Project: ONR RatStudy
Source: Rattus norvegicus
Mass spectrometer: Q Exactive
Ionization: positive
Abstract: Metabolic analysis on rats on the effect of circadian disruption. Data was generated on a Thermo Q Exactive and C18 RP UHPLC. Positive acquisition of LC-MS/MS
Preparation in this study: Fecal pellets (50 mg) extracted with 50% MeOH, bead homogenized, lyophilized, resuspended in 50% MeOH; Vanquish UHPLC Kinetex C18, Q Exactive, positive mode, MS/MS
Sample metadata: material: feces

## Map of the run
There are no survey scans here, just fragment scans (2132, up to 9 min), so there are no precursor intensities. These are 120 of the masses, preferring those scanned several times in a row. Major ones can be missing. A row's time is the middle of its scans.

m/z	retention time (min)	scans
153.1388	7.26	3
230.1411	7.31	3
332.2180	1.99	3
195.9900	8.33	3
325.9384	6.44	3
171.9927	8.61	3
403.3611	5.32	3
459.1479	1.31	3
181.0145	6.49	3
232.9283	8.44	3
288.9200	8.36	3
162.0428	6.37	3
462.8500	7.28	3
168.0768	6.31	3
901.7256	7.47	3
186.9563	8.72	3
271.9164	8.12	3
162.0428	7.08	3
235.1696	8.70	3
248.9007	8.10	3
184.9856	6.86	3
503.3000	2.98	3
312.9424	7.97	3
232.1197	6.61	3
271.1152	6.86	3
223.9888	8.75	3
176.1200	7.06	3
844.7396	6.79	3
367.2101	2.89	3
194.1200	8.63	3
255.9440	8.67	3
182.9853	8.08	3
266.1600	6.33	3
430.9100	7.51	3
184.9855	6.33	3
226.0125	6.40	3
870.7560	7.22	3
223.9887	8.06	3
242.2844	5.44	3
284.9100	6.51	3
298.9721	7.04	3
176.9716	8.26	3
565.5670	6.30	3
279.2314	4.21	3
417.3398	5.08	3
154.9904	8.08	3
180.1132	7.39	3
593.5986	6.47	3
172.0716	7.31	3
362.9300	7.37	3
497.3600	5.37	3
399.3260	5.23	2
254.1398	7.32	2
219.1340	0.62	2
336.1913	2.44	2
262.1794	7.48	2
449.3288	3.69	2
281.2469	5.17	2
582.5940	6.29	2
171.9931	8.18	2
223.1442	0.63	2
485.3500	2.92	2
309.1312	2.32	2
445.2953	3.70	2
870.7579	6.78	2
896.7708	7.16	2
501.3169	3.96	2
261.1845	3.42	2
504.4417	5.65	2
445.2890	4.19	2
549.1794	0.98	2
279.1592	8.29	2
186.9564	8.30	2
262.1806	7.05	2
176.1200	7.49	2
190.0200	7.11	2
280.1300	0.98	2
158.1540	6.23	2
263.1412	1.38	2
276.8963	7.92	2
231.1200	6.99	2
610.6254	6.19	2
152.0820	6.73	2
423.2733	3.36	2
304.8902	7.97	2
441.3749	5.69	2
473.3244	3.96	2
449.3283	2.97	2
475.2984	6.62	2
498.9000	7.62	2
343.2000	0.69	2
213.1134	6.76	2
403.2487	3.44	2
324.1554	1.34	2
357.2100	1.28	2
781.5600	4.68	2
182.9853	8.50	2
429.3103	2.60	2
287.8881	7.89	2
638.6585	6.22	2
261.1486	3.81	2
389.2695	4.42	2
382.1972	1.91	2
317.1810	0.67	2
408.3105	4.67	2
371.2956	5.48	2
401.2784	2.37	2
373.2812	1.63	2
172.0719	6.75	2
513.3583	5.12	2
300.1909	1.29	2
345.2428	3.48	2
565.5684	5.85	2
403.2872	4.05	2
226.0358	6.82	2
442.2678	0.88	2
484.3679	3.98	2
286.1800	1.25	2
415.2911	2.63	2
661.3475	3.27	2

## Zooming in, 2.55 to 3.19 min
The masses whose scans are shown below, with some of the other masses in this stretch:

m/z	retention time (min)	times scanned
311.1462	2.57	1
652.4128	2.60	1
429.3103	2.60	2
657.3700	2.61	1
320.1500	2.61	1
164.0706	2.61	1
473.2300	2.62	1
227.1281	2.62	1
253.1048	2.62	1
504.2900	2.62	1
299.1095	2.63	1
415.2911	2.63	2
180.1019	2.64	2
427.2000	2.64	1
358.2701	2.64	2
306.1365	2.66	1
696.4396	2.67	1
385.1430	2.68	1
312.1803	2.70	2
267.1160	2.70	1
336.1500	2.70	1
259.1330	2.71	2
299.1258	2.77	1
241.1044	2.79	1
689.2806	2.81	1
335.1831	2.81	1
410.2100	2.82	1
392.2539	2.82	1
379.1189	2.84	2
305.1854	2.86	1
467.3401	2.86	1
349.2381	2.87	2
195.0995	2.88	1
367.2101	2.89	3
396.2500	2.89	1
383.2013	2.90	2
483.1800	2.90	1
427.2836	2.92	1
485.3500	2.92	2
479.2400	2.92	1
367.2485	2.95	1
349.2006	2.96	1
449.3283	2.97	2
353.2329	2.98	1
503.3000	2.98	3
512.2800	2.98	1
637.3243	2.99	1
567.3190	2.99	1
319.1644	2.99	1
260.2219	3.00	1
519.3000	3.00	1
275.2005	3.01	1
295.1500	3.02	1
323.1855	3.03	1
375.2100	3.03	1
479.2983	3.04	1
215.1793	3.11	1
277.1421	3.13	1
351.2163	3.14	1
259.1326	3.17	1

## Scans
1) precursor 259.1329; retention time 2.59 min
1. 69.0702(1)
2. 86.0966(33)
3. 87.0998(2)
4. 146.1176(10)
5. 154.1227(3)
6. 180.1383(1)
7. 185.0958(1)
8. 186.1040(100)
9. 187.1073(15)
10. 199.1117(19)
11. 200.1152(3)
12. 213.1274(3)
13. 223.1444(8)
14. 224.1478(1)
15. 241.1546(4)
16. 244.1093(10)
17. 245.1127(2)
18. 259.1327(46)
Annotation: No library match. No confident formula. Losses from the precursor: C2H4O2 to 199.1117. Small ions: 86.0966 C5H12N+.

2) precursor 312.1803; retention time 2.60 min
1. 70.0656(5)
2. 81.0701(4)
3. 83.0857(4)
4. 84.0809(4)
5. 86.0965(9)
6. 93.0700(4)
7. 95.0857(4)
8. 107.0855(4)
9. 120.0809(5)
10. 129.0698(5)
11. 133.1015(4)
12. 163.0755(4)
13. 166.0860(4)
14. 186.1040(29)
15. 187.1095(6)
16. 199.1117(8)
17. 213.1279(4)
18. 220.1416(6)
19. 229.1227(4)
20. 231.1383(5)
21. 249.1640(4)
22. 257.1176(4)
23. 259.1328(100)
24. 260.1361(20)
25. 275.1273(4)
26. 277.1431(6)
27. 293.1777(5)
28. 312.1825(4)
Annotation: Ion formula probably C16H26NO5+. This scan alone may not settle the call. Confidence 0.76.
Peaks: 81.0701 = C6H9+ | 93.0700 = C7H9+ | 129.0698 = C10H9+ | 163.0755 = C10H11O2+ | 186.1040 = C13H14O+• | 199.1117 = C14H15O+ | 229.1227 = C15H17O2+ | 231.1383 = C15H19O2+ | 259.1328 = C16H19O3+ loss of 2 H2O + NH3 | 277.1431 = C16H21O4+ loss of H2O + NH3 | 312.1825 = precursor

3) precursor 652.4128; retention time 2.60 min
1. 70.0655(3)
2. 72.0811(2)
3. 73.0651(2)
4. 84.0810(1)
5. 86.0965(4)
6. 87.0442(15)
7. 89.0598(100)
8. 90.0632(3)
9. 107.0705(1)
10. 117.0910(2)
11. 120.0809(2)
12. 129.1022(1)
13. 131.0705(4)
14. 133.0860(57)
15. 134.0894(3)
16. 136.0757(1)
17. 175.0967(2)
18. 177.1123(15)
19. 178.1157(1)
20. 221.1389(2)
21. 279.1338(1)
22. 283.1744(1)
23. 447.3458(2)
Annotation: C28H58O15, [M+NH4]+: HO-PEG14-OH or an isomer (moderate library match). OCCOCCOCCOCCOCCOCCOCCOCCOCCOCCOCCOCCOCCOCCO.
Peaks: 73.0651 = C4H9O+ | 87.0442 = C4H7O2+ | 89.0598 = C4H9O2+ | 117.0910 = C6H13O2+ | 131.0705 = C6H11O3+ | 133.0860 = C6H13O3+ | 175.0967 = C8H15O4+ | 177.1123 = C8H17O4+ | 221.1389 = C10H21O5+

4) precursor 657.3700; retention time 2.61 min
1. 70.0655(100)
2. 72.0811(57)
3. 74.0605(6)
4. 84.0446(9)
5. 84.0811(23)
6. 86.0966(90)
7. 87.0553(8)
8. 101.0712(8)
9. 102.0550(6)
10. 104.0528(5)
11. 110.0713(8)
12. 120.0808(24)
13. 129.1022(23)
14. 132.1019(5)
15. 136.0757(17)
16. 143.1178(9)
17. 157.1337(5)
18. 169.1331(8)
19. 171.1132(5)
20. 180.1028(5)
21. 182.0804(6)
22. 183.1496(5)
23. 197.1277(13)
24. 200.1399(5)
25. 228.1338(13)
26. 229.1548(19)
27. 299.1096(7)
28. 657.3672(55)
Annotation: Appears at about the same time as scan 3, and together they fit one molecule, C28H58O15, as [M+NH4]+ there and [M+Na]+ here. Going by this scan only: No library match. No confident formula. Small ions: 120.0808 C8H10N+, 102.0550 C4H8NO2+, 101.0712 C4H9N2O+, 87.0553 C3H7N2O+, 86.0966 C5H12N+, 84.0811 C5H10N+, 84.0446 C4H6NO+, 74.0605 C3H8NO+, 72.0811 C4H10N+, 70.0655 C4H8N+.

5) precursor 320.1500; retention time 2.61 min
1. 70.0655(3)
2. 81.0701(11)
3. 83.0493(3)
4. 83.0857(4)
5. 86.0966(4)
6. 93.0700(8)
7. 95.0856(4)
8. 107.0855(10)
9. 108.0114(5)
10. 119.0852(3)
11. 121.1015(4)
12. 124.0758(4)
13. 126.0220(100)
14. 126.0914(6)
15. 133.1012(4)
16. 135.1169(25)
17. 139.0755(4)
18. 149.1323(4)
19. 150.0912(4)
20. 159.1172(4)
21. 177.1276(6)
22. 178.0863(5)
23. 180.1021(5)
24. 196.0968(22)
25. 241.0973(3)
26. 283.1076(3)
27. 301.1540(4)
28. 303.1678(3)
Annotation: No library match. No confident formula. Small ions: 135.1169 C10H15+, 107.0855 C8H11+, 93.0700 C7H9+, 81.0701 C6H9+.

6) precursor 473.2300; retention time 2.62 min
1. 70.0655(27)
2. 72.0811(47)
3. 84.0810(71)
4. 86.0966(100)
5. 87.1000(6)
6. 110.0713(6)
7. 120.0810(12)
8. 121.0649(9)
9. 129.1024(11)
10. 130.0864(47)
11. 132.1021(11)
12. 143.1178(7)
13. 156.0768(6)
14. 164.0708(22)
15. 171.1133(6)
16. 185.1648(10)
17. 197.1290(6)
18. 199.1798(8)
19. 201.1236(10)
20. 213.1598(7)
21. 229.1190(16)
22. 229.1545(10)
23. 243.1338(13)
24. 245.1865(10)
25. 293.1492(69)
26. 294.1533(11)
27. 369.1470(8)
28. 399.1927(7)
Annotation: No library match. Candidate ion formulas, none certain: C25H33N2O7+, score 0.08. Small ions: 120.0810 C8H10N+, 86.0966 C5H12N+, 84.0810 C5H10N+, 72.0811 C4H10N+, 70.0655 C4H8N+.

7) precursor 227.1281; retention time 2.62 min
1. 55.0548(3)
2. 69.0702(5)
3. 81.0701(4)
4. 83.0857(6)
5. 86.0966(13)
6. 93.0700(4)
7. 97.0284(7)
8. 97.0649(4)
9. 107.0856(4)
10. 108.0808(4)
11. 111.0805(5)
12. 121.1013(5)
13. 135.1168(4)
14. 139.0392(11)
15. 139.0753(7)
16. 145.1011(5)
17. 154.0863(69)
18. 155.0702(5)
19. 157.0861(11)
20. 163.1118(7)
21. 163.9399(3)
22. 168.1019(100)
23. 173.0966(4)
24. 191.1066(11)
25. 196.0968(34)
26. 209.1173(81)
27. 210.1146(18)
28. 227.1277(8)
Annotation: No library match. No confident formula. Losses from the precursor: H2O to 209.1173, 2 H2O to 191.1066. Small ions: 121.1013 C9H13+, 86.0966 C5H12N+, 83.0857 C6H11+.

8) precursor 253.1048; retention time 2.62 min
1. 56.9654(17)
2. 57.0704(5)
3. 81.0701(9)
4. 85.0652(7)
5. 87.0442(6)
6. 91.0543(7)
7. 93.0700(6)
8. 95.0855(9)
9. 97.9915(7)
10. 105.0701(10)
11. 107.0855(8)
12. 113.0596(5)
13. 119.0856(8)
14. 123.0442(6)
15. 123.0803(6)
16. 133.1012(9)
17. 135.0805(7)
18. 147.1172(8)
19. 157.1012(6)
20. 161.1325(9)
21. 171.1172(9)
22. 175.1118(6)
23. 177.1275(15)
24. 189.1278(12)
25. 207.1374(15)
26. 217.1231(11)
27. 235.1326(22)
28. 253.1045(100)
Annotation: Ion C11H18NaO5+, likely [M+Na]+ of C11H18O5; structure open.

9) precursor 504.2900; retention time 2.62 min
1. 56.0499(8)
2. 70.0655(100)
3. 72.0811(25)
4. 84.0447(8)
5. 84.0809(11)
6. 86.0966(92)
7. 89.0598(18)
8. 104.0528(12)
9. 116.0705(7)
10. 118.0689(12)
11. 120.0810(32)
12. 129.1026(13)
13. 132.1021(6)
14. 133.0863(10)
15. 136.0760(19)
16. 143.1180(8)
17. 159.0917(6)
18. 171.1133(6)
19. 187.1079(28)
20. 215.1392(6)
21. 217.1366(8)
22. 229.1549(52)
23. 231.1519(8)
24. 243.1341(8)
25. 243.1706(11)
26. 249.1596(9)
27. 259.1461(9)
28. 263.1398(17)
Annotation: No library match. No confident formula. Small ions: 159.0917 C10H11N2+, 136.0760 C8H10NO+, 133.0863 C6H13O3+, 129.1026 C6H13N2O+, 120.0810 C8H10N+, 116.0705 C5H10NO2+, 89.0598 C4H9O2+, 86.0966 C5H12N+, 84.0809 C5H10N+, 84.0447 C4H6NO+, 72.0811 C4H10N+, 70.0655 C4H8N+, 56.0499 C3H6N+.

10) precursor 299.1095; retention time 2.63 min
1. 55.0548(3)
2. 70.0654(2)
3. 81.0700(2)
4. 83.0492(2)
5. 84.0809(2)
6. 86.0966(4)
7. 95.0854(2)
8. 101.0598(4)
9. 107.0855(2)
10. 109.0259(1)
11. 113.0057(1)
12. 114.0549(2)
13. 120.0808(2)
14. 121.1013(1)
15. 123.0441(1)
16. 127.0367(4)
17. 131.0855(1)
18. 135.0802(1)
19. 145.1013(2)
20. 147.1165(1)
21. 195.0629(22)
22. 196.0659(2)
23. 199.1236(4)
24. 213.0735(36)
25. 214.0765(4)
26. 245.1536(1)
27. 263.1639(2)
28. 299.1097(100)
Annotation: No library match. No confident formula. Small ions: 86.0966 C5H12N+, 55.0548 C4H7+.

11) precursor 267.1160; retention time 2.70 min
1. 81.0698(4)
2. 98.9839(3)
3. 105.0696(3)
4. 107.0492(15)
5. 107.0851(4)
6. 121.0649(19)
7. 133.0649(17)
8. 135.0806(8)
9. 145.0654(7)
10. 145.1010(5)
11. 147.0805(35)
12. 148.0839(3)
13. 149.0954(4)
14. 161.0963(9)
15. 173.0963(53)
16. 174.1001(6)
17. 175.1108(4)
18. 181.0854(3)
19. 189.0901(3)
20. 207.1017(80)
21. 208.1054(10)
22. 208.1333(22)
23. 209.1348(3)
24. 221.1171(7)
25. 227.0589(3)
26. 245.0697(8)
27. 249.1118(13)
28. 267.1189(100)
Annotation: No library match. No confident formula. Small ions: 145.1010 C11H13+, 81.0698 C6H9+.

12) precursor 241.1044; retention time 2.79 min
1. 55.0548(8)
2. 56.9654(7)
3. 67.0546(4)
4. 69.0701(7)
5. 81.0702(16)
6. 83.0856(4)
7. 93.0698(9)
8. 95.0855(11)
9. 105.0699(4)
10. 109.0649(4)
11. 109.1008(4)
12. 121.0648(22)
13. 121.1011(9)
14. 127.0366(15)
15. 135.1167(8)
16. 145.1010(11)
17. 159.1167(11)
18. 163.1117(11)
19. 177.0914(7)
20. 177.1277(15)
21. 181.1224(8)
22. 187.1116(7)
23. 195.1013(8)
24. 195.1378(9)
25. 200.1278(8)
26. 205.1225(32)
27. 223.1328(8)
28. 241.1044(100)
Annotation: Ion formula probably C10H18NaO5+. Another ion of the same compound would help confirm this.

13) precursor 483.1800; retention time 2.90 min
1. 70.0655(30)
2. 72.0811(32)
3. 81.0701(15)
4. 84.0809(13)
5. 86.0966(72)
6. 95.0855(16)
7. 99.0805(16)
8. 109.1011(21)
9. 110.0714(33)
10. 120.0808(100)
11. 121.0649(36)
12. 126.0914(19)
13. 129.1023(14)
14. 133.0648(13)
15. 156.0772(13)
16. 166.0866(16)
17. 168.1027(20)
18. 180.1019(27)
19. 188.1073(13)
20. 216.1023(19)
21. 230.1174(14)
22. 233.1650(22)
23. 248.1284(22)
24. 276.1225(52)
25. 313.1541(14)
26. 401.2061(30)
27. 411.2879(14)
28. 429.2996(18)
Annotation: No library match. No confident formula. Small ions: 120.0808 C8H10N+, 109.1011 C8H13+, 95.0855 C7H11+, 86.0966 C5H12N+, 84.0809 C5H10N+, 81.0701 C6H9+, 72.0811 C4H10N+, 70.0655 C4H8N+.

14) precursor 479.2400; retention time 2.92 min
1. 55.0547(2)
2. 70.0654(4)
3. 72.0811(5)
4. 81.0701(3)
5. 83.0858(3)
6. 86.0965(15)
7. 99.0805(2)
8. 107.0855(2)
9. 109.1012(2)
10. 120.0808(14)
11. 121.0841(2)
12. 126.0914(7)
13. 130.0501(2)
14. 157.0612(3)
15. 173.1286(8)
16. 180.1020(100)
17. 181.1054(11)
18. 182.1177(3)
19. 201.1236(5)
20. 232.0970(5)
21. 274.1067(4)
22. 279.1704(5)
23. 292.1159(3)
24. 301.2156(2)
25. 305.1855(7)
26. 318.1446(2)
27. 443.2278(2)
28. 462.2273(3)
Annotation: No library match. No confident formula. Small ions: 120.0808 C8H10N+, 86.0965 C5H12N+.

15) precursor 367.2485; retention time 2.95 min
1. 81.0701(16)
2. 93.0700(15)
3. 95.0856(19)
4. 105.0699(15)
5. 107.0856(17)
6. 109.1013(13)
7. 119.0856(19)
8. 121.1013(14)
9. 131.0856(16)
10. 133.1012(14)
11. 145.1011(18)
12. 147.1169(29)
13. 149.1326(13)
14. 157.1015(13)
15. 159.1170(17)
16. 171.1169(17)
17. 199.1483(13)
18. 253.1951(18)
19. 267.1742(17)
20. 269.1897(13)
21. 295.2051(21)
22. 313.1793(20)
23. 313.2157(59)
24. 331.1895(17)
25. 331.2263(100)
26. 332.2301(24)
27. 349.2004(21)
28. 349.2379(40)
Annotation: Composition C21H35O5+; not identified further. Confidence 1.00. Likely class: Steroids and steroid derivatives.
Peaks: 81.0701 = C6H9+ | 93.0700 = C7H9+ | 95.0856 = C7H11+ | 105.0699 = C8H9+ | 107.0856 = C8H11+ | 109.1013 = C8H13+ | 119.0856 = C9H11+ | 121.1013 = C9H13+ | 131.0856 = C10H11+ | 133.1012 = C10H13+ | 145.1011 = C11H13+ | 147.1169 = C11H15+ | 149.1326 = C11H17+ | 157.1015 = C12H13+ | 159.1170 = C12H15+ | 171.1169 = C13H15+ | 199.1483 = C15H19+ | 253.1951 = C19H25+ | 267.1742 = C19H23O+ | 269.1897 = C19H25O+ | 295.2051 = C21H27O+ | 313.2157 = C21H29O2+ loss of 3 H2O | 331.2263 = C21H31O3+ loss of 2 H2O | 349.2379 = C21H33O4+ loss of H2O

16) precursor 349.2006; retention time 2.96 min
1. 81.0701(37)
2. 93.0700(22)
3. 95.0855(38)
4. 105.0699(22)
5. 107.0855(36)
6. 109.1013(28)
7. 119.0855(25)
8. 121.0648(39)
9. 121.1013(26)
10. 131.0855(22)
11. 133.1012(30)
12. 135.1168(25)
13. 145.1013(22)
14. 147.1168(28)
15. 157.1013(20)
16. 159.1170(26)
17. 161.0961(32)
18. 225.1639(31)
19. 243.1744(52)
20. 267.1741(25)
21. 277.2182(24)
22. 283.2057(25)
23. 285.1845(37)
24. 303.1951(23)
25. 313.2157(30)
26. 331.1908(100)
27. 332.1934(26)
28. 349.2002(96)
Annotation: Composition C20H29O5+; not identified further. Confidence 1.00.
Peaks: 81.0701 = C6H9+ | 93.0700 = C7H9+ | 95.0855 = C7H11+ | 105.0699 = C8H9+ | 107.0855 = C8H11+ | 109.1013 = C8H13+ | 119.0855 = C9H11+ | 121.0648 = C8H9O+ | 121.1013 = C9H13+ | 131.0855 = C10H11+ | 133.1012 = C10H13+ | 135.1168 = C10H15+ | 145.1013 = C11H13+ | 147.1168 = C11H15+ | 157.1013 = C12H13+ | 159.1170 = C12H15+ | 161.0961 = C11H13O+ | 225.1639 = C17H21+ | 243.1744 = C17H23O+ | 267.1741 = C19H23O+ | 277.2182 = C18H29O2+ loss of C2O3 | 285.1845 = C19H25O2+ loss of CH2O2 + H2O | 303.1951 = C19H27O3+ loss of CH2O2 | 331.1908 = C20H27O4+ loss of H2O | 349.2002 = precursor

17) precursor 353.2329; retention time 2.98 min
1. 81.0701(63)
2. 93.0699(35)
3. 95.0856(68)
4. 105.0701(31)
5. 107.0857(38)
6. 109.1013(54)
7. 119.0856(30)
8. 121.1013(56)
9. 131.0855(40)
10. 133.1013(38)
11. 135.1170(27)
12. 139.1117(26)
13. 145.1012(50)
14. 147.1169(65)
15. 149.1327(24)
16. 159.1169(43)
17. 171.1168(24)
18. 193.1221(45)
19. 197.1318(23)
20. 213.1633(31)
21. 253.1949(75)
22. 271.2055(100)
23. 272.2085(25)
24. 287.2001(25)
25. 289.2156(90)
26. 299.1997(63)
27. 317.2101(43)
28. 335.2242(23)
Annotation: Level 4: C20H33O5+.
Peaks: 81.0701 = C6H9+ | 93.0699 = C7H9+ | 95.0856 = C7H11+ | 105.0701 = C8H9+ | 107.0857 = C8H11+ | 109.1013 = C8H13+ | 119.0856 = C9H11+ | 121.1013 = C9H13+ | 131.0855 = C10H11+ | 133.1013 = C10H13+ | 135.1170 = C10H15+ | 139.1117 = C9H15O+ | 145.1012 = C11H13+ | 147.1169 = C11H15+ | 149.1327 = C11H17+ | 159.1169 = C12H15+ | 171.1168 = C13H15+ | 193.1221 = C12H17O2+ | 253.1949 = C19H25+ | 271.2055 = C19H27O+ | 287.2001 = C19H27O2+ | 289.2156 = C19H29O2+ loss of CH2O2 + H2O | 299.1997 = C20H27O2+ loss of 3 H2O | 317.2101 = C20H29O3+ loss of 2 H2O

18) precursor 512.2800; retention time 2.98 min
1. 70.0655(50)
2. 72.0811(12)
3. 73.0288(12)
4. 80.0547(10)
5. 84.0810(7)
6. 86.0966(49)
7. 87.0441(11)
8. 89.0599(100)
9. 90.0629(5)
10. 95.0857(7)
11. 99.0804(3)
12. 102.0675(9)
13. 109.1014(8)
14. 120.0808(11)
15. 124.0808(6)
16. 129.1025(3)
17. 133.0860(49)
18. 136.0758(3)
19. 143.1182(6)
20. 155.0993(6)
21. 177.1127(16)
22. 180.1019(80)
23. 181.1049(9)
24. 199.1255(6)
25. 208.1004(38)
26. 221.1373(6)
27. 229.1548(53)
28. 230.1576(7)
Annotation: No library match. No confident formula. Small ions: 143.1182 C7H15N2O+, 120.0808 C8H10N+, 109.1014 C8H13+, 95.0857 C7H11+, 89.0599 C4H9O2+, 87.0441 C4H7O2+, 86.0966 C5H12N+, 84.0810 C5H10N+, 73.0288 C3H5O2+, 72.0811 C4H10N+, 70.0655 C4H8N+.

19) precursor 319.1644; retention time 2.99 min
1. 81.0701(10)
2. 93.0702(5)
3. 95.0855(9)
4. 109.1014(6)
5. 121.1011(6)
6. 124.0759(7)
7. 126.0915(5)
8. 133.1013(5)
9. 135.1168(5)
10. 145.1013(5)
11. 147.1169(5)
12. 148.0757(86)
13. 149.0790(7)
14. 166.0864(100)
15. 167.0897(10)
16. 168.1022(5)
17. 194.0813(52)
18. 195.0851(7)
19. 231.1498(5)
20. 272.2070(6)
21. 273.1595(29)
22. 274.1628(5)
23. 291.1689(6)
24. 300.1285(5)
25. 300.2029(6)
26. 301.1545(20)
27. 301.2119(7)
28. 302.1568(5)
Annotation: Ion C17H23N2O4+, likely [M+H]+ of C17H22N2O4; structure open. Confidence 0.90.
Peaks: 81.0701 = C6H9+ | 93.0702 = C7H9+ | 95.0855 = C7H11+ | 109.1014 = C8H13+ | 121.1011 = C9H13+ | 124.0759 = C7H10NO+ | 126.0915 = C7H12NO+ | 133.1013 = C10H13+ | 135.1168 = C10H15+ | 145.1013 = C11H13+ | 147.1169 = C11H15+ | 148.0757 = C9H10NO+ | 166.0864 = C9H12NO2+ | 168.1022 = C9H14NO2+ | 194.0813 = C10H12NO3+ | 231.1498 = C14H19N2O+ loss of C3H4O3 | 273.1595 = C16H21N2O2+ loss of CH2O2 | 291.1689 = C16H23N2O3+ loss of CO | 301.1545 = C17H21N2O3+ loss of H2O

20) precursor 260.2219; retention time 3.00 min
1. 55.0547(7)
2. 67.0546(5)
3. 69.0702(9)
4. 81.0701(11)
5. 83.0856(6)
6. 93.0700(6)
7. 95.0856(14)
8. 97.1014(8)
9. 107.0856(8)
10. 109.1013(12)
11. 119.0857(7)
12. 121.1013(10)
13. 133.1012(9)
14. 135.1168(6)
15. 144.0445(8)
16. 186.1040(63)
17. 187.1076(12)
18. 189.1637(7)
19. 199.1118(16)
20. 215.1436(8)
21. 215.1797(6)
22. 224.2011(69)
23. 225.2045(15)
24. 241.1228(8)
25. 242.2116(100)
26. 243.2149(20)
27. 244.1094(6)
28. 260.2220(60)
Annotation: Ion C14H30NO3+, likely [M+H]+ of C14H29NO3; structure open. Confidence 0.95.
Peaks: 55.0547 = C4H7+ | 67.0546 = C5H7+ | 69.0702 = C5H9+ | 81.0701 = C6H9+ | 83.0856 = C6H11+ | 93.0700 = C7H9+ | 95.0856 = C7H11+ | 97.1014 = C7H13+ | 107.0856 = C8H11+ | 109.1013 = C8H13+ | 119.0857 = C9H11+ | 121.1013 = C9H13+ | 133.1012 = C10H13+ | 135.1168 = C10H15+ | 189.1637 = C14H21+ | 224.2011 = C14H26NO+ loss of 2 H2O | 242.2116 = C14H28NO2+ loss of H2O | 260.2220 = precursor

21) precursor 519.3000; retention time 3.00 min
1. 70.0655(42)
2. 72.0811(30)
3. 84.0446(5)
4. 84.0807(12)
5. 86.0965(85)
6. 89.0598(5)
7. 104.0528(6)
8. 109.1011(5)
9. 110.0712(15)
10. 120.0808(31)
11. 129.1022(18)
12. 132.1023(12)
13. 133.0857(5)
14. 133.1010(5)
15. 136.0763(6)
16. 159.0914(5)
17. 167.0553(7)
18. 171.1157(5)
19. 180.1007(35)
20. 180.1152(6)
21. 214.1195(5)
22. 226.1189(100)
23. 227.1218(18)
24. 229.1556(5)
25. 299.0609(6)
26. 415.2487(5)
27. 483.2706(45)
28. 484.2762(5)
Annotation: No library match. No confident formula. Small ions: 136.0763 C8H10NO+, 133.1010 C10H13+, 132.1023 C6H14NO2+, 120.0808 C8H10N+, 89.0598 C4H9O2+, 86.0965 C5H12N+, 84.0807 C5H10N+, 84.0446 C4H6NO+, 72.0811 C4H10N+, 70.0655 C4H8N+.

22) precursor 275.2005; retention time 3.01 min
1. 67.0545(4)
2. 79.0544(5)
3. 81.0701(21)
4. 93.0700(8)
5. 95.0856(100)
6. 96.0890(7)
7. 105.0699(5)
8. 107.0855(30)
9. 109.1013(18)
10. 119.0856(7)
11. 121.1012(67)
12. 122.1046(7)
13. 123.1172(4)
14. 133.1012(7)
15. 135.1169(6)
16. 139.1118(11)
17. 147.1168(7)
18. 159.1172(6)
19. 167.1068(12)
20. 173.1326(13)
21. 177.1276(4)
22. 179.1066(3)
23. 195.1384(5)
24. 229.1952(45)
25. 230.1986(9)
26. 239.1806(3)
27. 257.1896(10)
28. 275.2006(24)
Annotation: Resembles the [M+H]+ spectrum of 7-ethenyl-1,4a,7-trimethyl-3,4,4b,5,6,9,10,10a-octahydro-2H-phenanthrene-1-carboxylic acid (C=CC1(C)C=C2CCC3C(C)(C(=O)O)CCCC3(C)C2CC1, m/z 303.2319); the precursor differs by -C2H4. Ion C18H27O2+, neutral C18H26O2. The scaffold is a hypothesis.
Peaks: 67.0545 = C5H7+ | 79.0544 = C6H7+ | 81.0701 = C6H9+ | 93.0700 = C7H9+ | 95.0856 = C7H11+ | 105.0699 = C8H9+ | 107.0855 = C8H11+ | 109.1013 = C8H13+ | 119.0856 = C9H11+ | 121.1012 = C9H13+ | 123.1172 = C9H15+ | 133.1012 = C10H13+ | 135.1169 = C10H15+ | 139.1118 = C9H15O+ | 147.1168 = C11H15+ | 159.1172 = C12H15+ | 167.1068 = C10H15O2+ | 173.1326 = C13H17+ | 179.1066 = C11H15O2+ loss of C7H12 | 229.1952 = C17H25+ loss of CH2O2 | 239.1806 = C18H23+ loss of 2 H2O | 257.1896 = C18H25O+ loss of H2O | 275.2006 = precursor

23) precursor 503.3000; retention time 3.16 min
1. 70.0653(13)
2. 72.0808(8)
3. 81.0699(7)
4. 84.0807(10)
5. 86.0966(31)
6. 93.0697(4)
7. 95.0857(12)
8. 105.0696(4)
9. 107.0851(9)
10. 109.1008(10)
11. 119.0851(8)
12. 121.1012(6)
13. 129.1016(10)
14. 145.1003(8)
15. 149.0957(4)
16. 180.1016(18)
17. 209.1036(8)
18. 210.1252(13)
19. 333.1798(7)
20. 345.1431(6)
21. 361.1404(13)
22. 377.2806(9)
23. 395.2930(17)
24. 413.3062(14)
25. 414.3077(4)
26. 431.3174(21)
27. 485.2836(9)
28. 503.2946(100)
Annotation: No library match. No confident formula. Small ions: 121.1012 C9H13+, 119.0851 C9H11+, 109.1008 C8H13+, 107.0851 C8H11+, 105.0696 C8H9+, 95.0857 C7H11+, 93.0697 C7H9+, 86.0966 C5H12N+, 84.0807 C5H10N+, 81.0699 C6H9+, 72.0808 C4H10N+, 70.0653 C4H8N+.

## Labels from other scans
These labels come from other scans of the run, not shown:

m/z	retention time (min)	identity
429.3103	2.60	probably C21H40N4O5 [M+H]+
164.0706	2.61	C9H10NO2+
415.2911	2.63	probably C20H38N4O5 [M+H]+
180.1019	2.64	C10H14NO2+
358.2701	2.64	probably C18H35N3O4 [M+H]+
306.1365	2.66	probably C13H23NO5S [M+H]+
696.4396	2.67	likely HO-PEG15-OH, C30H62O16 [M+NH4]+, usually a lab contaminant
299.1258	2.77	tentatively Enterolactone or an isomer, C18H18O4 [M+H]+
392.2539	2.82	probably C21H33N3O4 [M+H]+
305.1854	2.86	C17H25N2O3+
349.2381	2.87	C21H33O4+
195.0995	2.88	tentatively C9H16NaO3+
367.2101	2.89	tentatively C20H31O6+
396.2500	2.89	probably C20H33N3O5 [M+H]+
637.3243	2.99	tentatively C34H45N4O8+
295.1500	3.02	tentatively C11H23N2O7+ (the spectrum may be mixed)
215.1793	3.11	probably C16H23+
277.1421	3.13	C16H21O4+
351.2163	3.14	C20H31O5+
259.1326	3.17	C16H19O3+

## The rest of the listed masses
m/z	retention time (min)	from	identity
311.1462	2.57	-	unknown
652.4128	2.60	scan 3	tentatively HO-PEG14-OH or an isomer, C28H58O15 [M+NH4]+, usually a lab contaminant
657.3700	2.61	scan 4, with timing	probably [M+Na]+ of the molecule that gives 652.4128 (tentatively HO-PEG14-OH or an isomer), usually a lab contaminant
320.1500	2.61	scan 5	unknown
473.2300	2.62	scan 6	unknown
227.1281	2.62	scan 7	unknown
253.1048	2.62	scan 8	probably C11H18O5 [M+Na]+
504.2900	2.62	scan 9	unknown
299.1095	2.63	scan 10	unknown
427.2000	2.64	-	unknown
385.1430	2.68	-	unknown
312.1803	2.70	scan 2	tentatively C16H26NO5+
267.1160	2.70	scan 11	unknown
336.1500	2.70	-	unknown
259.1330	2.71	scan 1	unknown
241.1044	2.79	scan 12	tentatively C10H18NaO5+
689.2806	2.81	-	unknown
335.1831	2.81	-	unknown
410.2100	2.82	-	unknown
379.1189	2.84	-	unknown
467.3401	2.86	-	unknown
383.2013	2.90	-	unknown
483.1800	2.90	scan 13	unknown
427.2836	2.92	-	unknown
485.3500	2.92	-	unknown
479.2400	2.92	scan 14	unknown
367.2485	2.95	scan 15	C21H35O5+
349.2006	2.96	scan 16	C20H29O5+
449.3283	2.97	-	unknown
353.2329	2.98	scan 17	C20H33O5+
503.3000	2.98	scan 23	unknown
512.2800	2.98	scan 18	unknown
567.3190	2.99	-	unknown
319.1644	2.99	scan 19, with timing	probably C17H22N2O4 [M+H]+, though it may just be [M+2Na-H]+ of the molecule that gives 275.2005 (C18H26O2)
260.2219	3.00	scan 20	probably C14H29NO3 [M+H]+
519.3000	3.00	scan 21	unknown
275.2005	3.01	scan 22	probably C18H26O2 [M+H]+
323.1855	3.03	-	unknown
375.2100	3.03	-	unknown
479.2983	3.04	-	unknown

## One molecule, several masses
- At 2.60 min, 2 masses probably come from one molecule, tentatively HO-PEG14-OH or an isomer (C28H58O15), usually a lab contaminant: 652.4128 [M+NH4]+ and 657.3700 [M+Na]+.